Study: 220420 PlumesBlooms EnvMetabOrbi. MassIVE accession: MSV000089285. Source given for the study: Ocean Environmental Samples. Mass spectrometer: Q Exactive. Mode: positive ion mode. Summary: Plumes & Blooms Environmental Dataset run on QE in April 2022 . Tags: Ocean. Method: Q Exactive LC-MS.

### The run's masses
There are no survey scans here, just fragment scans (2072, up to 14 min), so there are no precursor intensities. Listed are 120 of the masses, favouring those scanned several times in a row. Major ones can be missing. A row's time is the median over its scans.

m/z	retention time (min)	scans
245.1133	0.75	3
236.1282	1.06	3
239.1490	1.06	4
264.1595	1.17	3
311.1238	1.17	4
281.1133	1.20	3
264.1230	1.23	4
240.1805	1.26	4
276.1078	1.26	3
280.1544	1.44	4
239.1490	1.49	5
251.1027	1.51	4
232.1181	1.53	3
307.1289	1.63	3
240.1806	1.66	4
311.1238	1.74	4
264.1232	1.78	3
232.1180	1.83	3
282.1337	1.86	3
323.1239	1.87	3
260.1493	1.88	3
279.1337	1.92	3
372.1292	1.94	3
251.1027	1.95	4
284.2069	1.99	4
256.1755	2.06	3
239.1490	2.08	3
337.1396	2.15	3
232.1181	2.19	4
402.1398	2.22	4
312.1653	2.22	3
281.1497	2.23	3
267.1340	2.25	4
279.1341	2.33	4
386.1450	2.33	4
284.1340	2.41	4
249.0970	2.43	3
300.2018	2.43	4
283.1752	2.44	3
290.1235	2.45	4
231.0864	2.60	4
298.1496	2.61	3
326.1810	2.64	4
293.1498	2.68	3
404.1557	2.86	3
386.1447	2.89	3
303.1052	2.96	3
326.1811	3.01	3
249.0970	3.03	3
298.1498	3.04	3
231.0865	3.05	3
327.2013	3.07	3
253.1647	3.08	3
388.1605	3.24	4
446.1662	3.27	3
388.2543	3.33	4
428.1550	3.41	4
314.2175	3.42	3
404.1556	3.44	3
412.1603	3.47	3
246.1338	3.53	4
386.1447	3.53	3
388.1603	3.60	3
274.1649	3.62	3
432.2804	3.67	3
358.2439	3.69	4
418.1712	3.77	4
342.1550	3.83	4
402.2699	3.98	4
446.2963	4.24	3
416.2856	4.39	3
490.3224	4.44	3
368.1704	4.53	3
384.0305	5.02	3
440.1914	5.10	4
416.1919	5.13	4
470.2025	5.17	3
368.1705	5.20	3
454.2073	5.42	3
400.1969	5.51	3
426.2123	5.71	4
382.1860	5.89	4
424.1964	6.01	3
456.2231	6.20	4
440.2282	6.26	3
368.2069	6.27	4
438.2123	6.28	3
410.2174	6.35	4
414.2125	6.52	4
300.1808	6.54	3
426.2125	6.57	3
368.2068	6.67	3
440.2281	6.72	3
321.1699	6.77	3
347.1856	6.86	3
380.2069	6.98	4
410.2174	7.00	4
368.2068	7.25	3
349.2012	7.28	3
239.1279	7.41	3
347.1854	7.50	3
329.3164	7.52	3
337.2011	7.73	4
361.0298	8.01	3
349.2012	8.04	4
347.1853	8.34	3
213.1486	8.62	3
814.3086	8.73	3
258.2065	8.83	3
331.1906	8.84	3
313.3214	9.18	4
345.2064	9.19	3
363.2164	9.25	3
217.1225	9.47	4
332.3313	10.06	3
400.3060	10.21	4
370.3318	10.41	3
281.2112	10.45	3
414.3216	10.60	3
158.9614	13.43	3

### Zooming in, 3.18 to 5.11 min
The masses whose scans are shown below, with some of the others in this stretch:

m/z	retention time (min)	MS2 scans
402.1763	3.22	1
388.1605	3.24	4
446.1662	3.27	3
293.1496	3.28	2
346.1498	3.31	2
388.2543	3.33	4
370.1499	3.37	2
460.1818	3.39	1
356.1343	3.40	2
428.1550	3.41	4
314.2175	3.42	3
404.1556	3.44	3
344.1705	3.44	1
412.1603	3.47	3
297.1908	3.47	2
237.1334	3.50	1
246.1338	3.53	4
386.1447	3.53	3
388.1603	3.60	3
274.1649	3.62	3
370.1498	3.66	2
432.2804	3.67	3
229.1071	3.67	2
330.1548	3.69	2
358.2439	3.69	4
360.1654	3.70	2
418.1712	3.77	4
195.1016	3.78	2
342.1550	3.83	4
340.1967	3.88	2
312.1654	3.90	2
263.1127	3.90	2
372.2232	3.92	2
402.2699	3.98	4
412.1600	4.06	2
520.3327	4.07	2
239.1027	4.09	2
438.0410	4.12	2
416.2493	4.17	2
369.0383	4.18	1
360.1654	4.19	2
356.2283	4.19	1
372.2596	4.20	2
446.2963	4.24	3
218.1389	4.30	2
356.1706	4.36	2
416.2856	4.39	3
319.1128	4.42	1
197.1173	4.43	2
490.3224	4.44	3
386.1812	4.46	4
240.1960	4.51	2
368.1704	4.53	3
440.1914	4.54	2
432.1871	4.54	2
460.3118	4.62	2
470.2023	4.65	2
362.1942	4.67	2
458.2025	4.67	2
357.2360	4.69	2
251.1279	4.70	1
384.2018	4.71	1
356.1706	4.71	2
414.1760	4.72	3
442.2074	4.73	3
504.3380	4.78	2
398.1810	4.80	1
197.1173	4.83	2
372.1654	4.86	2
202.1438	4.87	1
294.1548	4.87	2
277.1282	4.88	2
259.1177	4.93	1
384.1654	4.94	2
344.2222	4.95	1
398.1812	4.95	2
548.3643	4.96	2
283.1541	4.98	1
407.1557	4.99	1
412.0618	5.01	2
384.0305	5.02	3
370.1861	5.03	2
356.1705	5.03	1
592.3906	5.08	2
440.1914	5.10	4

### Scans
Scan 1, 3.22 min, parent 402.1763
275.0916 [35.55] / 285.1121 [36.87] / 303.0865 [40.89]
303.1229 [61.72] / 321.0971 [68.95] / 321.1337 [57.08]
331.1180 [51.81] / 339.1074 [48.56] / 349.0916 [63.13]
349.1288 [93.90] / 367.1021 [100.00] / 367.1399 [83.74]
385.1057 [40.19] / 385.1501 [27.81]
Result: Likely formula C18H24O9 ([M+NH4]+, ion C18H28NO9+).
Peak formulas, by exact mass: 275.0916 C15H15O5+; 285.1121 C17H17O4+; 303.0865 C16H15O6+; 303.1229 C17H19O5+; 321.0971 C16H17O7+; 321.1337 C17H21O6+; 331.1180 C18H19O6+; 339.1074 C16H19O8+; 349.1288 C18H21O7+ (loss of 2 H2O + NH3); 367.1399 C18H23O8+ (loss of H2O + NH3); 385.1501 C18H25O9+ (loss of NH3)

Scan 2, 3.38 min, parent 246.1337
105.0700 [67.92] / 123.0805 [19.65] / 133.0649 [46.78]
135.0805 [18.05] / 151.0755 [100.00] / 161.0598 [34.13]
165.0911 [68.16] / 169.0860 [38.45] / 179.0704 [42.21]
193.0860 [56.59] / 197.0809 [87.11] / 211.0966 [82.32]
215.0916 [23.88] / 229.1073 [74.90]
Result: The ion is C11H20NO5+.
Peak formulas, by exact mass: 105.0700 C8H9+; 123.0805 C8H11O+; 133.0649 C9H9O+; 135.0805 C9H11O+; 151.0755 C9H11O2+; 161.0598 C10H9O2+; 165.0911 C10H13O2+; 169.0860 C9H13O3+ (loss of C2H7NO2); 179.0704 C10H11O3+; 193.0860 C11H13O3+ (loss of 2 H2O + NH3); 197.0809 C10H13O4+; 211.0966 C11H15O4+ (loss of H2O + NH3); 215.0916 C10H15O5+ (loss of CH5N); 229.1073 C11H17O5+ (loss of NH3)

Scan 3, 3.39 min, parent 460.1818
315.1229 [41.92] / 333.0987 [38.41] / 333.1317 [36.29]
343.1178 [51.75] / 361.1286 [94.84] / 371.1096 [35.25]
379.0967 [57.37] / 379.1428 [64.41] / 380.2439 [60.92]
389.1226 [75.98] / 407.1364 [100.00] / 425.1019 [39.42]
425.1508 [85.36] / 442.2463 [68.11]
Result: The ion is C20H30NO11+. This scan alone may not settle the call.

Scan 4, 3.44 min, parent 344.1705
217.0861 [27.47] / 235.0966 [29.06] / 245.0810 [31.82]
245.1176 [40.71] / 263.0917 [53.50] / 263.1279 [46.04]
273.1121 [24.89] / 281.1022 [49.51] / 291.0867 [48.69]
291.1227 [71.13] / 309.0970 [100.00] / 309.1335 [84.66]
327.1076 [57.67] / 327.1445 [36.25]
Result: Likely formula C16H22O7 ([M+NH4]+, ion C16H26NO7+).
Peak formulas, by exact mass: 217.0861 C13H13O3+; 235.0966 C13H15O4+; 245.0810 C14H13O4+; 245.1176 C15H17O3+; 263.0917 C14H15O5+; 263.1279 C15H19O4+; 273.1121 C16H17O4+; 281.1022 C14H17O6+; 291.1227 C16H19O5+ (loss of 2 H2O + NH3); 309.1335 C16H21O6+ (loss of H2O + NH3); 327.1445 C16H23O7+ (loss of NH3)

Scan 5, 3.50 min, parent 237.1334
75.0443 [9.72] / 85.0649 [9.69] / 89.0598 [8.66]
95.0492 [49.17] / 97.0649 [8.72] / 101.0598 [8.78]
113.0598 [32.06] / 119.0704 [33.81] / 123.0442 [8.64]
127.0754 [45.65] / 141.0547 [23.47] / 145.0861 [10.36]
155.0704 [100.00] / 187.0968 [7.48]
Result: Likely formula C10H20O6 ([M+H]+, ion C10H21O6+).
Peak formulas, by exact mass: 75.0443 C3H7O2+; 85.0649 C5H9O+; 89.0598 C4H9O2+; 95.0492 C6H7O+; 97.0649 C6H9O+; 101.0598 C5H9O2+; 113.0598 C6H9O2+; 119.0704 C5H11O3+; 123.0442 C7H7O2+; 127.0754 C7H11O2+; 141.0547 C7H9O3+; 145.0861 C7H13O3+ (loss of C3H8O3); 155.0704 C8H11O3+; 187.0968 C9H15O4+

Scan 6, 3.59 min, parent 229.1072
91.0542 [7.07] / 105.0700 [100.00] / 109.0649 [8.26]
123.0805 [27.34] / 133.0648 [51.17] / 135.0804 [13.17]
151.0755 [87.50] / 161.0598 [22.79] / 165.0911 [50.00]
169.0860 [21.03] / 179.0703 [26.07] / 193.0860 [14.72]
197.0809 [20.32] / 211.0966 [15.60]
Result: The ion is C11H17O5+.
Peak formulas, by exact mass: 91.0542 C7H7+; 105.0700 C8H9+; 109.0649 C7H9O+; 123.0805 C8H11O+; 133.0648 C9H9O+; 135.0804 C9H11O+ (loss of C2H6O4); 151.0755 C9H11O2+ (loss of C2H6O3); 161.0598 C10H9O2+; 165.0911 C10H13O2+ (loss of CH2O2 + H2O); 169.0860 C9H13O3+ (loss of C2H4O2); 179.0703 C10H11O3+; 193.0860 C11H13O3+ (loss of 2 H2O); 197.0809 C10H13O4+ (loss of CH4O); 211.0966 C11H15O4+ (loss of H2O)

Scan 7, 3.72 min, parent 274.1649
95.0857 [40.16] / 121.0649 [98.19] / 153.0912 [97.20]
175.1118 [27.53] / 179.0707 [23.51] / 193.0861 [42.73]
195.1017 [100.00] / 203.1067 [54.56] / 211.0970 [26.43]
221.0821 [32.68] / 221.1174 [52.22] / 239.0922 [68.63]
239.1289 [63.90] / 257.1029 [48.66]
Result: Likely formula C13H20O5 ([M+NH4]+, ion C13H24NO5+).
Peak formulas, by exact mass: 95.0857 C7H11+; 121.0649 C8H9O+; 153.0912 C9H13O2+; 175.1118 C12H15O+; 179.0707 C10H11O3+; 193.0861 C11H13O3+; 195.1017 C11H15O3+; 203.1067 C13H15O2+; 211.0970 C11H15O4+; 221.1174 C13H17O3+ (loss of 2 H2O + NH3); 239.1289 C13H19O4+ (loss of H2O + NH3)

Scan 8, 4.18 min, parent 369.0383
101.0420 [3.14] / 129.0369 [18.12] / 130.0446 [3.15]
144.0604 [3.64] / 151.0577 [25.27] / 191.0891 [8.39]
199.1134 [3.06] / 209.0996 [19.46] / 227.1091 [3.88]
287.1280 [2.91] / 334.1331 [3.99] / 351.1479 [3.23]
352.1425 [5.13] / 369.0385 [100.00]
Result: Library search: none. Tentative formulas, best first: C16H18O4PS2+, score 0.16.

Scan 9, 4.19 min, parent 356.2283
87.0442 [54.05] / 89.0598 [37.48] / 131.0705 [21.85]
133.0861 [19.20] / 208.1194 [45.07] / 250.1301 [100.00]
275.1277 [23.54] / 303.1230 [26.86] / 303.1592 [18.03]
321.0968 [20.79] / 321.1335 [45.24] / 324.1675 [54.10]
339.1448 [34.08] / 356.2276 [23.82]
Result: The ion is C15H34NO8+. This scan alone may not settle the call. Some main peaks are unassigned, so the spectrum may be mixed.

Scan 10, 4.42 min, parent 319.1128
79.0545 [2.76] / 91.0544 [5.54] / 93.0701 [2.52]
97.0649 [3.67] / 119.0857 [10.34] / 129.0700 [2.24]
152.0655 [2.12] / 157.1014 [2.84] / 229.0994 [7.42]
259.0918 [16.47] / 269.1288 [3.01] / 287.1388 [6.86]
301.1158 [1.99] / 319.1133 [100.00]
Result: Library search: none. Formula: undetermined. Losses from the precursor: C2H4O2 to 259.0918. Low-mass fragments fit 157.1014 C12H13+, 129.0700 C10H9+, 119.0857 C9H11+, 97.0649 C6H9O+, 93.0701 C7H9+, 91.0544 C7H7+, 79.0545 C6H7+.

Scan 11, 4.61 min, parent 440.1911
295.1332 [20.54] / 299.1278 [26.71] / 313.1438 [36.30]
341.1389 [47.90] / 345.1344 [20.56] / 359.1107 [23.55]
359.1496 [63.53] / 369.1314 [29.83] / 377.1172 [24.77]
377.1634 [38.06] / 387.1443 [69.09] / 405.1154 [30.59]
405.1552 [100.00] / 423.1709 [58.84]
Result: Likely formula C21H26O9 ([M+NH4]+, ion C21H30NO9+).
Peak formulas, by exact mass: 295.1332 C19H19O3+; 299.1278 C18H19O4+; 313.1438 C19H21O4+; 341.1389 C20H21O5+; 345.1344 C19H21O6+; 359.1496 C20H23O6+; 387.1443 C21H23O7+ (loss of 2 H2O + NH3); 405.1552 C21H25O8+ (loss of H2O + NH3)

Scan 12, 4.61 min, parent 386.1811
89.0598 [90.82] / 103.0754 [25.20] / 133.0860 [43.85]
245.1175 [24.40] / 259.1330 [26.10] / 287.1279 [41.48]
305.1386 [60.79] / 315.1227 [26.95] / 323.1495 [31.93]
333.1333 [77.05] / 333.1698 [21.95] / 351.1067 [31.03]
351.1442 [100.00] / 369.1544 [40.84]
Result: Likely formula C18H24O8 ([M+NH4]+, ion C18H28NO8+).
Peak formulas, by exact mass: 89.0598 C4H9O2+; 103.0754 C5H11O2+; 133.0860 C6H13O3+; 245.1175 C15H17O3+; 259.1330 C16H19O3+; 287.1279 C17H19O4+; 305.1386 C17H21O5+; 315.1227 C18H19O5+; 323.1495 C17H23O6+ (loss of CH5NO2); 333.1333 C18H21O6+ (loss of 2 H2O + NH3); 351.1442 C18H23O7+ (loss of H2O + NH3); 369.1544 C18H25O8+ (loss of NH3)

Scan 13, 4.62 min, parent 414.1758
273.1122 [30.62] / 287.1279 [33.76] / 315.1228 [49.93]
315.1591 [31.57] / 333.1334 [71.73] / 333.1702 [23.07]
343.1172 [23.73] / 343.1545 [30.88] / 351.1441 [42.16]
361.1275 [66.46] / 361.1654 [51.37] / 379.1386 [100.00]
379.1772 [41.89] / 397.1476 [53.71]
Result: Likely formula C19H24O9 ([M+NH4]+, ion C19H28NO9+).
Peak formulas, by exact mass: 273.1122 C16H17O4+; 287.1279 C17H19O4+; 315.1228 C18H19O5+; 333.1334 C18H21O6+; 343.1172 C19H19O6+; 351.1441 C18H23O7+ (loss of CH5NO2); 361.1275 C19H21O7+ (loss of 2 H2O + NH3); 379.1386 C19H23O8+ (loss of H2O + NH3)

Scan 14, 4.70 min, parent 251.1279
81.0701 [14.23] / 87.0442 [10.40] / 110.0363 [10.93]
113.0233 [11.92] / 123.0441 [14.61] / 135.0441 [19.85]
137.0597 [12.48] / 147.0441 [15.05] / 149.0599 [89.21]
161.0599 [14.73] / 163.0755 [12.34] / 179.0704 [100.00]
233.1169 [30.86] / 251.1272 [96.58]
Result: The ion is C14H19O4+.
Peak formulas, by exact mass: 81.0701 C6H9+; 87.0442 C4H7O2+; 110.0363 C6H6O2+•; 113.0233 C5H5O3+; 123.0441 C7H7O2+; 135.0441 C8H7O2+; 137.0597 C8H9O2+; 147.0441 C9H7O2+; 149.0599 C9H9O2+; 161.0599 C10H9O2+ (loss of C4H10O2); 163.0755 C10H11O2+ (loss of C4H8O2); 179.0704 C10H11O3+ (loss of C4H8O); 233.1169 C14H17O3+ (loss of H2O); 251.1272 C14H19O4+ precursor

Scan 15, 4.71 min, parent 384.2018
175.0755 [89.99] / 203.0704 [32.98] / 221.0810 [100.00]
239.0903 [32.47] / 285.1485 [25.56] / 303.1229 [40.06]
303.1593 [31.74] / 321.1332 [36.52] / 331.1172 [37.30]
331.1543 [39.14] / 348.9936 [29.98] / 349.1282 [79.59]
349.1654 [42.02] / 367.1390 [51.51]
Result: Likely formula C19H26O7 ([M+NH4]+, ion C19H30NO7+).
Peak formulas, by exact mass: 175.0755 C11H11O2+; 203.0704 C12H11O3+; 221.0810 C12H13O4+; 285.1485 C18H21O3+; 303.1229 C17H19O5+; 303.1593 C18H23O4+; 321.1332 C17H21O6+; 331.1543 C19H23O5+ (loss of 2 H2O + NH3); 349.1654 C19H25O6+ (loss of H2O + NH3)

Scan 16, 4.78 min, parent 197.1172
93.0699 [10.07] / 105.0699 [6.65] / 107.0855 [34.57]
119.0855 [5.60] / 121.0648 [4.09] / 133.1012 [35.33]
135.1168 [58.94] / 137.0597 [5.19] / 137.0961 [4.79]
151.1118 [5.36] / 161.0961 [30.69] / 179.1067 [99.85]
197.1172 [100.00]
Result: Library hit: Loliolide; C11H16O3; [M+H]+; CC1(C)CC(O)CC2(C)OC(=O)C=C12. Isomers are not excluded. Belongs to Organoheterocyclic compounds > Benzofurans.
Peak formulas, by exact mass: 93.0699 C7H9+; 105.0699 C8H9+ (loss of C3H8O3); 107.0855 C8H11+ (loss of C3H6O3); 119.0855 C9H11+ (loss of C2H6O3); 121.0648 C8H9O+ (loss of C3H8O2); 133.1012 C10H13+ (loss of CH2O2 + H2O); 135.1168 C10H15+ (loss of CH2O3); 137.0597 C8H9O2+ (loss of C3H8O); 137.0961 C9H13O+ (loss of C2H4O2); 151.1118 C10H15O+ (loss of CH2O2); 161.0961 C11H13O+ (loss of 2 H2O); 179.1067 C11H15O2+ (loss of H2O); 197.1172 C11H17O3+ precursor

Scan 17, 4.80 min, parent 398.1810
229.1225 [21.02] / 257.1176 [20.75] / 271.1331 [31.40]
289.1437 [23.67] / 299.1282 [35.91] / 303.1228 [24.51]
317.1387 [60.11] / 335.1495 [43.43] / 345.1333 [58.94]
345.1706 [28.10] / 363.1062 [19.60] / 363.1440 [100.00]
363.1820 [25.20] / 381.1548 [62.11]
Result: Likely formula C19H24O8 ([M+NH4]+, ion C19H28NO8+).
Peak formulas, by exact mass: 229.1225 C15H17O2+; 257.1176 C16H17O3+; 271.1331 C17H19O3+; 289.1437 C17H21O4+; 299.1282 C18H19O4+; 303.1228 C17H19O5+; 317.1387 C18H21O5+; 335.1495 C18H23O6+ (loss of CH5NO2); 345.1333 C19H21O6+ (loss of 2 H2O + NH3); 363.1440 C19H23O7+ (loss of H2O + NH3); 381.1548 C19H25O8+ (loss of NH3)

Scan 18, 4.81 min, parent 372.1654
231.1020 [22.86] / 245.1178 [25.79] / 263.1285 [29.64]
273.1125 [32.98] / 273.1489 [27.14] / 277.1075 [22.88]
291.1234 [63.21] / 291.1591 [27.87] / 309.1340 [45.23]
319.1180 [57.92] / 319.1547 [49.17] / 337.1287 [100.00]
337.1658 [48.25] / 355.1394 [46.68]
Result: Likely formula C17H22O8 ([M+NH4]+, ion C17H26NO8+).
Peak formulas, by exact mass: 231.1020 C14H15O3+; 245.1178 C15H17O3+; 263.1285 C15H19O4+; 273.1125 C16H17O4+; 277.1075 C15H17O5+; 291.1234 C16H19O5+; 309.1340 C16H21O6+ (loss of CH5NO2); 319.1180 C17H19O6+ (loss of 2 H2O + NH3); 337.1287 C17H21O7+ (loss of H2O + NH3); 355.1394 C17H23O8+ (loss of NH3)

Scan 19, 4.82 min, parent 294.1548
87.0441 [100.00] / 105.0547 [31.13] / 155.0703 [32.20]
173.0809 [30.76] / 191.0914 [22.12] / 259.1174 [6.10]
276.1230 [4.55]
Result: Tentatively 3R-[3R-(3R-Hydroxybutyryloxy)-butyryloxy)buteric acid, CC(O)CC(=O)OC(C)CC(=O)OC(C)CC(=O)O (C12H20O7, [M+NH4]+). Class: Carboxylic acids and derivatives.
Candidates for C12H20O7 [M+NH4]+, with the chance of each: 70% 3R-[3R-(3R-Hydroxybutyryloxy)-butyryloxy)buteric acid, CC(O)CC(=O)OC(C)CC(=O)OC(C)CC(=O)O; 30% something else
Peak formulas, by exact mass: 87.0441 C4H7O2+; 105.0547 C4H9O3+; 155.0703 C8H11O3+; 173.0809 C8H13O4+; 191.0914 C8H15O5+; 259.1174 C12H19O6+ (loss of H2O + NH3)

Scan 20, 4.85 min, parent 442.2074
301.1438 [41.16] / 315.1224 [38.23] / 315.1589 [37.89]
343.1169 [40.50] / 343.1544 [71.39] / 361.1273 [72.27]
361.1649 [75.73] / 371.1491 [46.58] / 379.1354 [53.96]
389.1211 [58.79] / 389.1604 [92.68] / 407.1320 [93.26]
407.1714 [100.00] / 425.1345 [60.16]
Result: Likely formula C21H28O9 ([M+NH4]+, ion C21H32NO9+).
Peak formulas, by exact mass: 301.1438 C18H21O4+; 315.1224 C18H19O5+; 315.1589 C19H23O4+; 343.1544 C20H23O5+; 361.1649 C20H25O6+; 371.1491 C21H23O6+; 389.1604 C21H25O7+ (loss of 2 H2O + NH3); 407.1714 C21H27O8+ (loss of H2O + NH3)

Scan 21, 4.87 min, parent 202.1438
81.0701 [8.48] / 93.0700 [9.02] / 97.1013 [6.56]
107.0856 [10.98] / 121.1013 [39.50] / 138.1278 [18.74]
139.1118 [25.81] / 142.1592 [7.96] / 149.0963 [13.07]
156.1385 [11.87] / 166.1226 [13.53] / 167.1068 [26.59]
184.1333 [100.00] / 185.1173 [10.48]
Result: Tentatively 10-amino-10-oxodecanoic acid, NC(=O)CCCCCCCCC(=O)O (C10H19NO3, [M+H]+). Class: Fatty Acyls.
Candidates for C10H19NO3 [M+H]+, with the chance of each: 61% 10-amino-10-oxodecanoic acid, NC(=O)CCCCCCCCC(=O)O; 8% 8-amino-3,6-dimethyl-8-oxooctanoic acid, CC(CCC(C)CC(=O)O)CC(N)=O; 31% something else
Peak formulas, by exact mass: 81.0701 C6H9+; 93.0700 C7H9+; 97.1013 C7H13+; 107.0856 C8H11+; 121.1013 C9H13+; 138.1278 C9H16N+ (loss of CH2O2 + H2O); 139.1118 C9H15O+ (loss of CH5NO2); 149.0963 C10H13O+ (loss of 2 H2O + NH3); 156.1385 C9H18NO+ (loss of CH2O2); 166.1226 C10H16NO+ (loss of 2 H2O); 167.1068 C10H15O2+ (loss of H2O + NH3); 184.1333 C10H18NO2+ (loss of H2O); 185.1173 C10H17O3+ (loss of NH3)

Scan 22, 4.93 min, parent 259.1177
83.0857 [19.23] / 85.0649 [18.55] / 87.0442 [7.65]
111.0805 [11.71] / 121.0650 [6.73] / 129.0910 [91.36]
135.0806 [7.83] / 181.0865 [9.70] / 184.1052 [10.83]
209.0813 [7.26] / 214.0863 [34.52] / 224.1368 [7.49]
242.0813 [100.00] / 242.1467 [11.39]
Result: Likely formula C12H18O6 ([M+H]+, ion C12H19O6+).

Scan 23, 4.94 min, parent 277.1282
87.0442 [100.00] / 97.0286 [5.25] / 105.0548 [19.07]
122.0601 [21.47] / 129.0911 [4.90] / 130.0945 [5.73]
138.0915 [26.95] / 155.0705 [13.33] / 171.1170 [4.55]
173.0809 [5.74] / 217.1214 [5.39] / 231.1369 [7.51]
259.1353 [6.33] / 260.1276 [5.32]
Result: Comes out with scan 19, and the two masses fit one molecule, C12H20O7, as [M+NH4]+ there and [M+H]+ here. So this ion is probably C12H21O7+.
Candidates, with the chance of each: 43% 3R-[3R-(3R-Hydroxybutyryloxy)-butyryloxy)buteric acid, CC(O)CC(=O)OC(C)CC(=O)OC(C)CC(=O)O as [M+H]+; 4% CC(O)CC(=O)OCC(O)C(O)COC(=O)CC(C)O as [M+H-H2O]+; 53% something else
Peak formulas, by exact mass: 87.0442 C4H7O2+; 97.0286 C5H5O2+; 105.0548 C4H9O3+; 129.0911 C7H13O2+; 155.0705 C8H11O3+; 173.0809 C8H13O4+

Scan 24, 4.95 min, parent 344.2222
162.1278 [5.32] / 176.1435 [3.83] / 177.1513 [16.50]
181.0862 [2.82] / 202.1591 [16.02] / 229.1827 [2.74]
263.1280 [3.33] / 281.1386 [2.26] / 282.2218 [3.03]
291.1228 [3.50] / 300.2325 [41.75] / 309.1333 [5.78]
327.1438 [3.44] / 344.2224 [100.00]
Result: The ion is C21H30NO3+.
Peak formulas, by exact mass: 162.1278 C11H16N+; 176.1435 C12H18N+; 177.1513 C12H19N+•; 181.0862 C10H13O3+; 202.1591 C14H20N+; 282.2218 C20H28N+ (loss of CH2O3); 300.2325 C20H30NO+ (loss of CO2); 344.2224 C21H30NO3+ precursor

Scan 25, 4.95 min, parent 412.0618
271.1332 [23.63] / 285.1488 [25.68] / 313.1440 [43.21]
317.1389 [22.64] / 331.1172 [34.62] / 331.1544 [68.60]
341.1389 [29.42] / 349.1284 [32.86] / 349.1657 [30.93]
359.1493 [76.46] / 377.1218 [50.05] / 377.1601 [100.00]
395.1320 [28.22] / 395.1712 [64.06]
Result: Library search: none. Formula: undetermined.

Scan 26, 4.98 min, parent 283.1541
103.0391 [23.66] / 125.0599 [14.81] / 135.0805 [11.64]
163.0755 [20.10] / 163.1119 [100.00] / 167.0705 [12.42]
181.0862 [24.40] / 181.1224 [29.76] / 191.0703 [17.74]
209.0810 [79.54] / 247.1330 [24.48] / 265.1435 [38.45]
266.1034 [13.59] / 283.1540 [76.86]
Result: The ion is C15H23O5+.
Peak formulas, by exact mass: 103.0391 C4H7O3+; 125.0599 C7H9O2+; 135.0805 C9H11O+; 163.0755 C10H11O2+; 163.1119 C11H15O+; 167.0705 C9H11O3+; 181.0862 C10H13O3+; 181.1224 C11H17O2+; 209.0810 C11H13O4+ (loss of C4H10O); 247.1330 C15H19O3+ (loss of 2 H2O); 265.1435 C15H21O4+ (loss of H2O); 283.1540 C15H23O5+ precursor

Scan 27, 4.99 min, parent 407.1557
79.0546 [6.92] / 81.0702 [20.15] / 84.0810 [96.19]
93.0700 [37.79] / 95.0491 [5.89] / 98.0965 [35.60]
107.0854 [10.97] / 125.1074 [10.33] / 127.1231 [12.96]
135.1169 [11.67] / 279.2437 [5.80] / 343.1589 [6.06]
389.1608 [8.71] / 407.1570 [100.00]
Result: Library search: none. Tentative formulas, best first: C21H28ClN2O2S+, score 0.11. Low-mass fragments fit 135.1169 C10H15+, 127.1231 C7H15N2+, 125.1074 C7H13N2+, 107.0854 C8H11+, 98.0965 C6H12N+, 95.0491 C6H7O+, 93.0700 C7H9+, 84.0810 C5H10N+, 81.0702 C6H9+, 79.0546 C6H7+.

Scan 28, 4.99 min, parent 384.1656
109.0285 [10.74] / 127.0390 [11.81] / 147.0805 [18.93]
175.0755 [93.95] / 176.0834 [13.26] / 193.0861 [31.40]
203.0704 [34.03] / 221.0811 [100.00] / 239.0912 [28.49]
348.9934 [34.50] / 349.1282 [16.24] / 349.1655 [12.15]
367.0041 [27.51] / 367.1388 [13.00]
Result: Likely formula C18H22O8 ([M+NH4]+, ion C18H26NO8+).
Peak formulas, by exact mass: 109.0285 C6H5O2+; 127.0390 C6H7O3+; 147.0805 C10H11O+; 175.0755 C11H11O2+; 176.0834 C11H12O2+•; 193.0861 C11H13O3+; 203.0704 C12H11O3+; 221.0811 C12H13O4+; 239.0912 C12H15O5+; 349.1282 C18H21O7+ (loss of H2O + NH3); 367.1388 C18H23O8+ (loss of NH3)

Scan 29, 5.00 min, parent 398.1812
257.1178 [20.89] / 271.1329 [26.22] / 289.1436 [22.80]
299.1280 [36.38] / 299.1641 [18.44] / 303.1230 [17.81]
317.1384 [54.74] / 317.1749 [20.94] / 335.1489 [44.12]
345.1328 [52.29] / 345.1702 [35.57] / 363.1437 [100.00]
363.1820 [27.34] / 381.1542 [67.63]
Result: Likely formula C19H24O8 ([M+NH4]+, ion C19H28NO8+).
Peak formulas, by exact mass: 257.1178 C16H17O3+; 271.1329 C17H19O3+; 289.1436 C17H21O4+; 299.1280 C18H19O4+; 303.1230 C17H19O5+; 317.1384 C18H21O5+; 335.1489 C18H23O6+ (loss of CH5NO2); 345.1328 C19H21O6+ (loss of 2 H2O + NH3); 363.1437 C19H23O7+ (loss of H2O + NH3); 381.1542 C19H25O8+ (loss of NH3)

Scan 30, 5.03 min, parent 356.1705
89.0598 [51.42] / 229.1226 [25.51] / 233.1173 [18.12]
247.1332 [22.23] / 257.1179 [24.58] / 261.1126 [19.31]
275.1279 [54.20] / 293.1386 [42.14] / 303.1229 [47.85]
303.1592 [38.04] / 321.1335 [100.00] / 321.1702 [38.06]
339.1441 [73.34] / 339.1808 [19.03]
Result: Likely formula C17H22O7 ([M+NH4]+, ion C17H26NO7+).
Peak formulas, by exact mass: 89.0598 C4H9O2+; 229.1226 C15H17O2+; 233.1173 C14H17O3+; 247.1332 C15H19O3+; 257.1179 C16H17O3+; 261.1126 C15H17O4+; 275.1279 C16H19O4+; 293.1386 C16H21O5+ (loss of CH5NO2); 303.1229 C17H19O5+ (loss of 2 H2O + NH3); 321.1335 C17H21O6+ (loss of H2O + NH3); 339.1441 C17H23O7+ (loss of NH3)

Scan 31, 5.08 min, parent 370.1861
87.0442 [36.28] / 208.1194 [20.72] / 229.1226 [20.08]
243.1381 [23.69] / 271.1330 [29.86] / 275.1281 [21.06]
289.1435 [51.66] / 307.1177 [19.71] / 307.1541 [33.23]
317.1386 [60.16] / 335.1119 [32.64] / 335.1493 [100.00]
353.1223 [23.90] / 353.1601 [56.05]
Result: Likely formula C18H24O7 ([M+NH4]+, ion C18H28NO7+).
Peak formulas, by exact mass: 87.0442 C4H7O2+; 229.1226 C15H17O2+; 243.1381 C16H19O2+; 271.1330 C17H19O3+; 275.1281 C16H19O4+; 289.1435 C17H21O4+; 307.1177 C16H19O6+; 307.1541 C17H23O5+ (loss of CH5NO2); 317.1386 C18H21O5+ (loss of 2 H2O + NH3); 335.1493 C18H23O6+ (loss of H2O + NH3); 353.1601 C18H25O7+ (loss of NH3)

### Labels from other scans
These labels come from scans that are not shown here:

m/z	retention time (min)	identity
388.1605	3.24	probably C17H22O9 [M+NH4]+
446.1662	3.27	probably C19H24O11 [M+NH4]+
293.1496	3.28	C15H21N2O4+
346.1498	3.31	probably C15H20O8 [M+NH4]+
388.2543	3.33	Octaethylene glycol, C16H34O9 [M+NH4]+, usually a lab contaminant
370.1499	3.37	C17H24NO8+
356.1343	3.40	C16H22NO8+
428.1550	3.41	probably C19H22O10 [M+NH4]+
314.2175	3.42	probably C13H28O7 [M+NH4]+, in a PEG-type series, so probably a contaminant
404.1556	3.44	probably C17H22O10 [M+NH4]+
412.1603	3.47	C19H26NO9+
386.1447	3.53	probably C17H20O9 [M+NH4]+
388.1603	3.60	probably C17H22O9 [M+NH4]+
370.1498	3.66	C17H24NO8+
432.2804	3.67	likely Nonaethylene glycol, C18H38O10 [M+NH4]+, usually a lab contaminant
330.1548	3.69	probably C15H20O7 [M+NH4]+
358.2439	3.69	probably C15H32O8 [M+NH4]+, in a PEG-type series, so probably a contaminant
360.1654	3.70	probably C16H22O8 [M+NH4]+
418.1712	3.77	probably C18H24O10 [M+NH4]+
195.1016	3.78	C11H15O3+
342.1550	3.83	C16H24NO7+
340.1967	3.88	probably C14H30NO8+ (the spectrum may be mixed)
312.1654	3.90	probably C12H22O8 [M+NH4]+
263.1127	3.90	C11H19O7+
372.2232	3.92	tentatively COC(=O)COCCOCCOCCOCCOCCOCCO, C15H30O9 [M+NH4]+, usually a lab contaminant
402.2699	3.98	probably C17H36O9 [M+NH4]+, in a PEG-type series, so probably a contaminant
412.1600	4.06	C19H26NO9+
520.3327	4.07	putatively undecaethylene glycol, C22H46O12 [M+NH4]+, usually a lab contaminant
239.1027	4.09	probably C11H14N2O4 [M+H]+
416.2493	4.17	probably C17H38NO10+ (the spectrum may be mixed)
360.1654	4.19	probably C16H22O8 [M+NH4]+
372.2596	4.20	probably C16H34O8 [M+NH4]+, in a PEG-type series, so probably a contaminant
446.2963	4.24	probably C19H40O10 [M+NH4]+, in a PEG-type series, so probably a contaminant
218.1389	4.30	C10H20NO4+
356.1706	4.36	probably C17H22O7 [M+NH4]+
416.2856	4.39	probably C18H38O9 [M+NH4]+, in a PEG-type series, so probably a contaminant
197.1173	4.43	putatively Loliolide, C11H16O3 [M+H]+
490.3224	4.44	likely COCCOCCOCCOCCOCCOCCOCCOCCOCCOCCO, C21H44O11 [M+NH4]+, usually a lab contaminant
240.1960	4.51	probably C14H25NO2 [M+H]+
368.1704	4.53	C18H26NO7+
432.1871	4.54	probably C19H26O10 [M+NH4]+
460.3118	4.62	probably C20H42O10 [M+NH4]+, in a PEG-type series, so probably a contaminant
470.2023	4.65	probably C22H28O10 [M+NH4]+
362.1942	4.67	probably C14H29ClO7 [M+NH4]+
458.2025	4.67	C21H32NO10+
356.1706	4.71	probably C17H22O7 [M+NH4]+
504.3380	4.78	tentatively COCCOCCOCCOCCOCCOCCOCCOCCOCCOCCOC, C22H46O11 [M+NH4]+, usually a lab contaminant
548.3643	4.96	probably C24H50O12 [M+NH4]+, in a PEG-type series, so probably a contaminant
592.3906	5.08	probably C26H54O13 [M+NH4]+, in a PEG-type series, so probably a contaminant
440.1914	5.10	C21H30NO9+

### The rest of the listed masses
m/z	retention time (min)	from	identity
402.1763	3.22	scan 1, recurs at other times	probably C18H24O9 [M+NH4]+ (perhaps background, or a peak's tail)
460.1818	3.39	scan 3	probably C20H30NO11+
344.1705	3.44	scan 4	probably C16H22O7 [M+NH4]+
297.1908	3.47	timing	probably [M+H]+ of the molecule that gives 314.2175 (C13H28O7), in a PEG-type series, so probably a contaminant
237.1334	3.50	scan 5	probably C10H20O6 [M+H]+
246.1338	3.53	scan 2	C11H20NO5+
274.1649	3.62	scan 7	probably C13H20O5 [M+NH4]+
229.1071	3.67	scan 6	C11H17O5+
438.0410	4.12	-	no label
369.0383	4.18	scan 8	no label
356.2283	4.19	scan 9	probably C15H34NO8+ (the spectrum may be mixed)
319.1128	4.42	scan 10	no label
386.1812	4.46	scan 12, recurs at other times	probably C18H24O8 [M+NH4]+ (perhaps background, or a peak's tail)
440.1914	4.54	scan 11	probably C21H26O9 [M+NH4]+
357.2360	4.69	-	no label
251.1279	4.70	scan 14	C14H19O4+
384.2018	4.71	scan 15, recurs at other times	probably C19H26O7 [M+NH4]+ (perhaps background, or a peak's tail)
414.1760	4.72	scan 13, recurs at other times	probably C19H24O9 [M+NH4]+ (perhaps background, or a peak's tail)
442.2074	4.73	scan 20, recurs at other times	probably C21H28O9 [M+NH4]+ (perhaps background, or a peak's tail)
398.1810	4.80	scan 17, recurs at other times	probably C19H24O8 [M+NH4]+ (perhaps background, or a peak's tail)
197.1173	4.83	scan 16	putatively Loliolide, C11H16O3 [M+H]+
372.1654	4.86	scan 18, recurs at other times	probably C17H22O8 [M+NH4]+ (perhaps background, or a peak's tail)
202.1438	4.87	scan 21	tentatively 10-amino-10-oxodecanoic acid, C10H19NO3 [M+H]+
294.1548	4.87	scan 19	tentatively 3R-[3R-(3R-Hydroxybutyryloxy)-butyryloxy)buteric acid, C12H20O7 [M+NH4]+
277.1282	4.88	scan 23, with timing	probably [M+H]+ of the molecule that gives 294.1548 (C12H20O7)
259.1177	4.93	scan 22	probably C12H18O6 [M+H]+
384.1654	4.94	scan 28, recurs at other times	probably C18H22O8 [M+NH4]+ (perhaps background, or a peak's tail)
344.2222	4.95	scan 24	C21H30NO3+
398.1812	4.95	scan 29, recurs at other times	probably C19H24O8 [M+NH4]+ (perhaps background, or a peak's tail)
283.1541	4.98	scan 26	C15H23O5+
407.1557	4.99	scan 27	no label
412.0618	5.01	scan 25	no label
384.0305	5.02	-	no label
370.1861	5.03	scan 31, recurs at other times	probably C18H24O7 [M+NH4]+ (perhaps background, or a peak's tail)
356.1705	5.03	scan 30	probably C17H22O7 [M+NH4]+

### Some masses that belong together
- At 3.42 min, 2 masses probably come from one molecule, C13H28O7, in a PEG-type series, so probably a contaminant: 314.2175 [M+NH4]+ and 297.1908 [M+H]+.
- At 4.87 min, 2 masses probably come from one molecule, tentatively 3R-[3R-(3R-Hydroxybutyryloxy)-butyryloxy)buteric acid (C12H20O7): 294.1548 [M+NH4]+ and 277.1282 [M+H]+.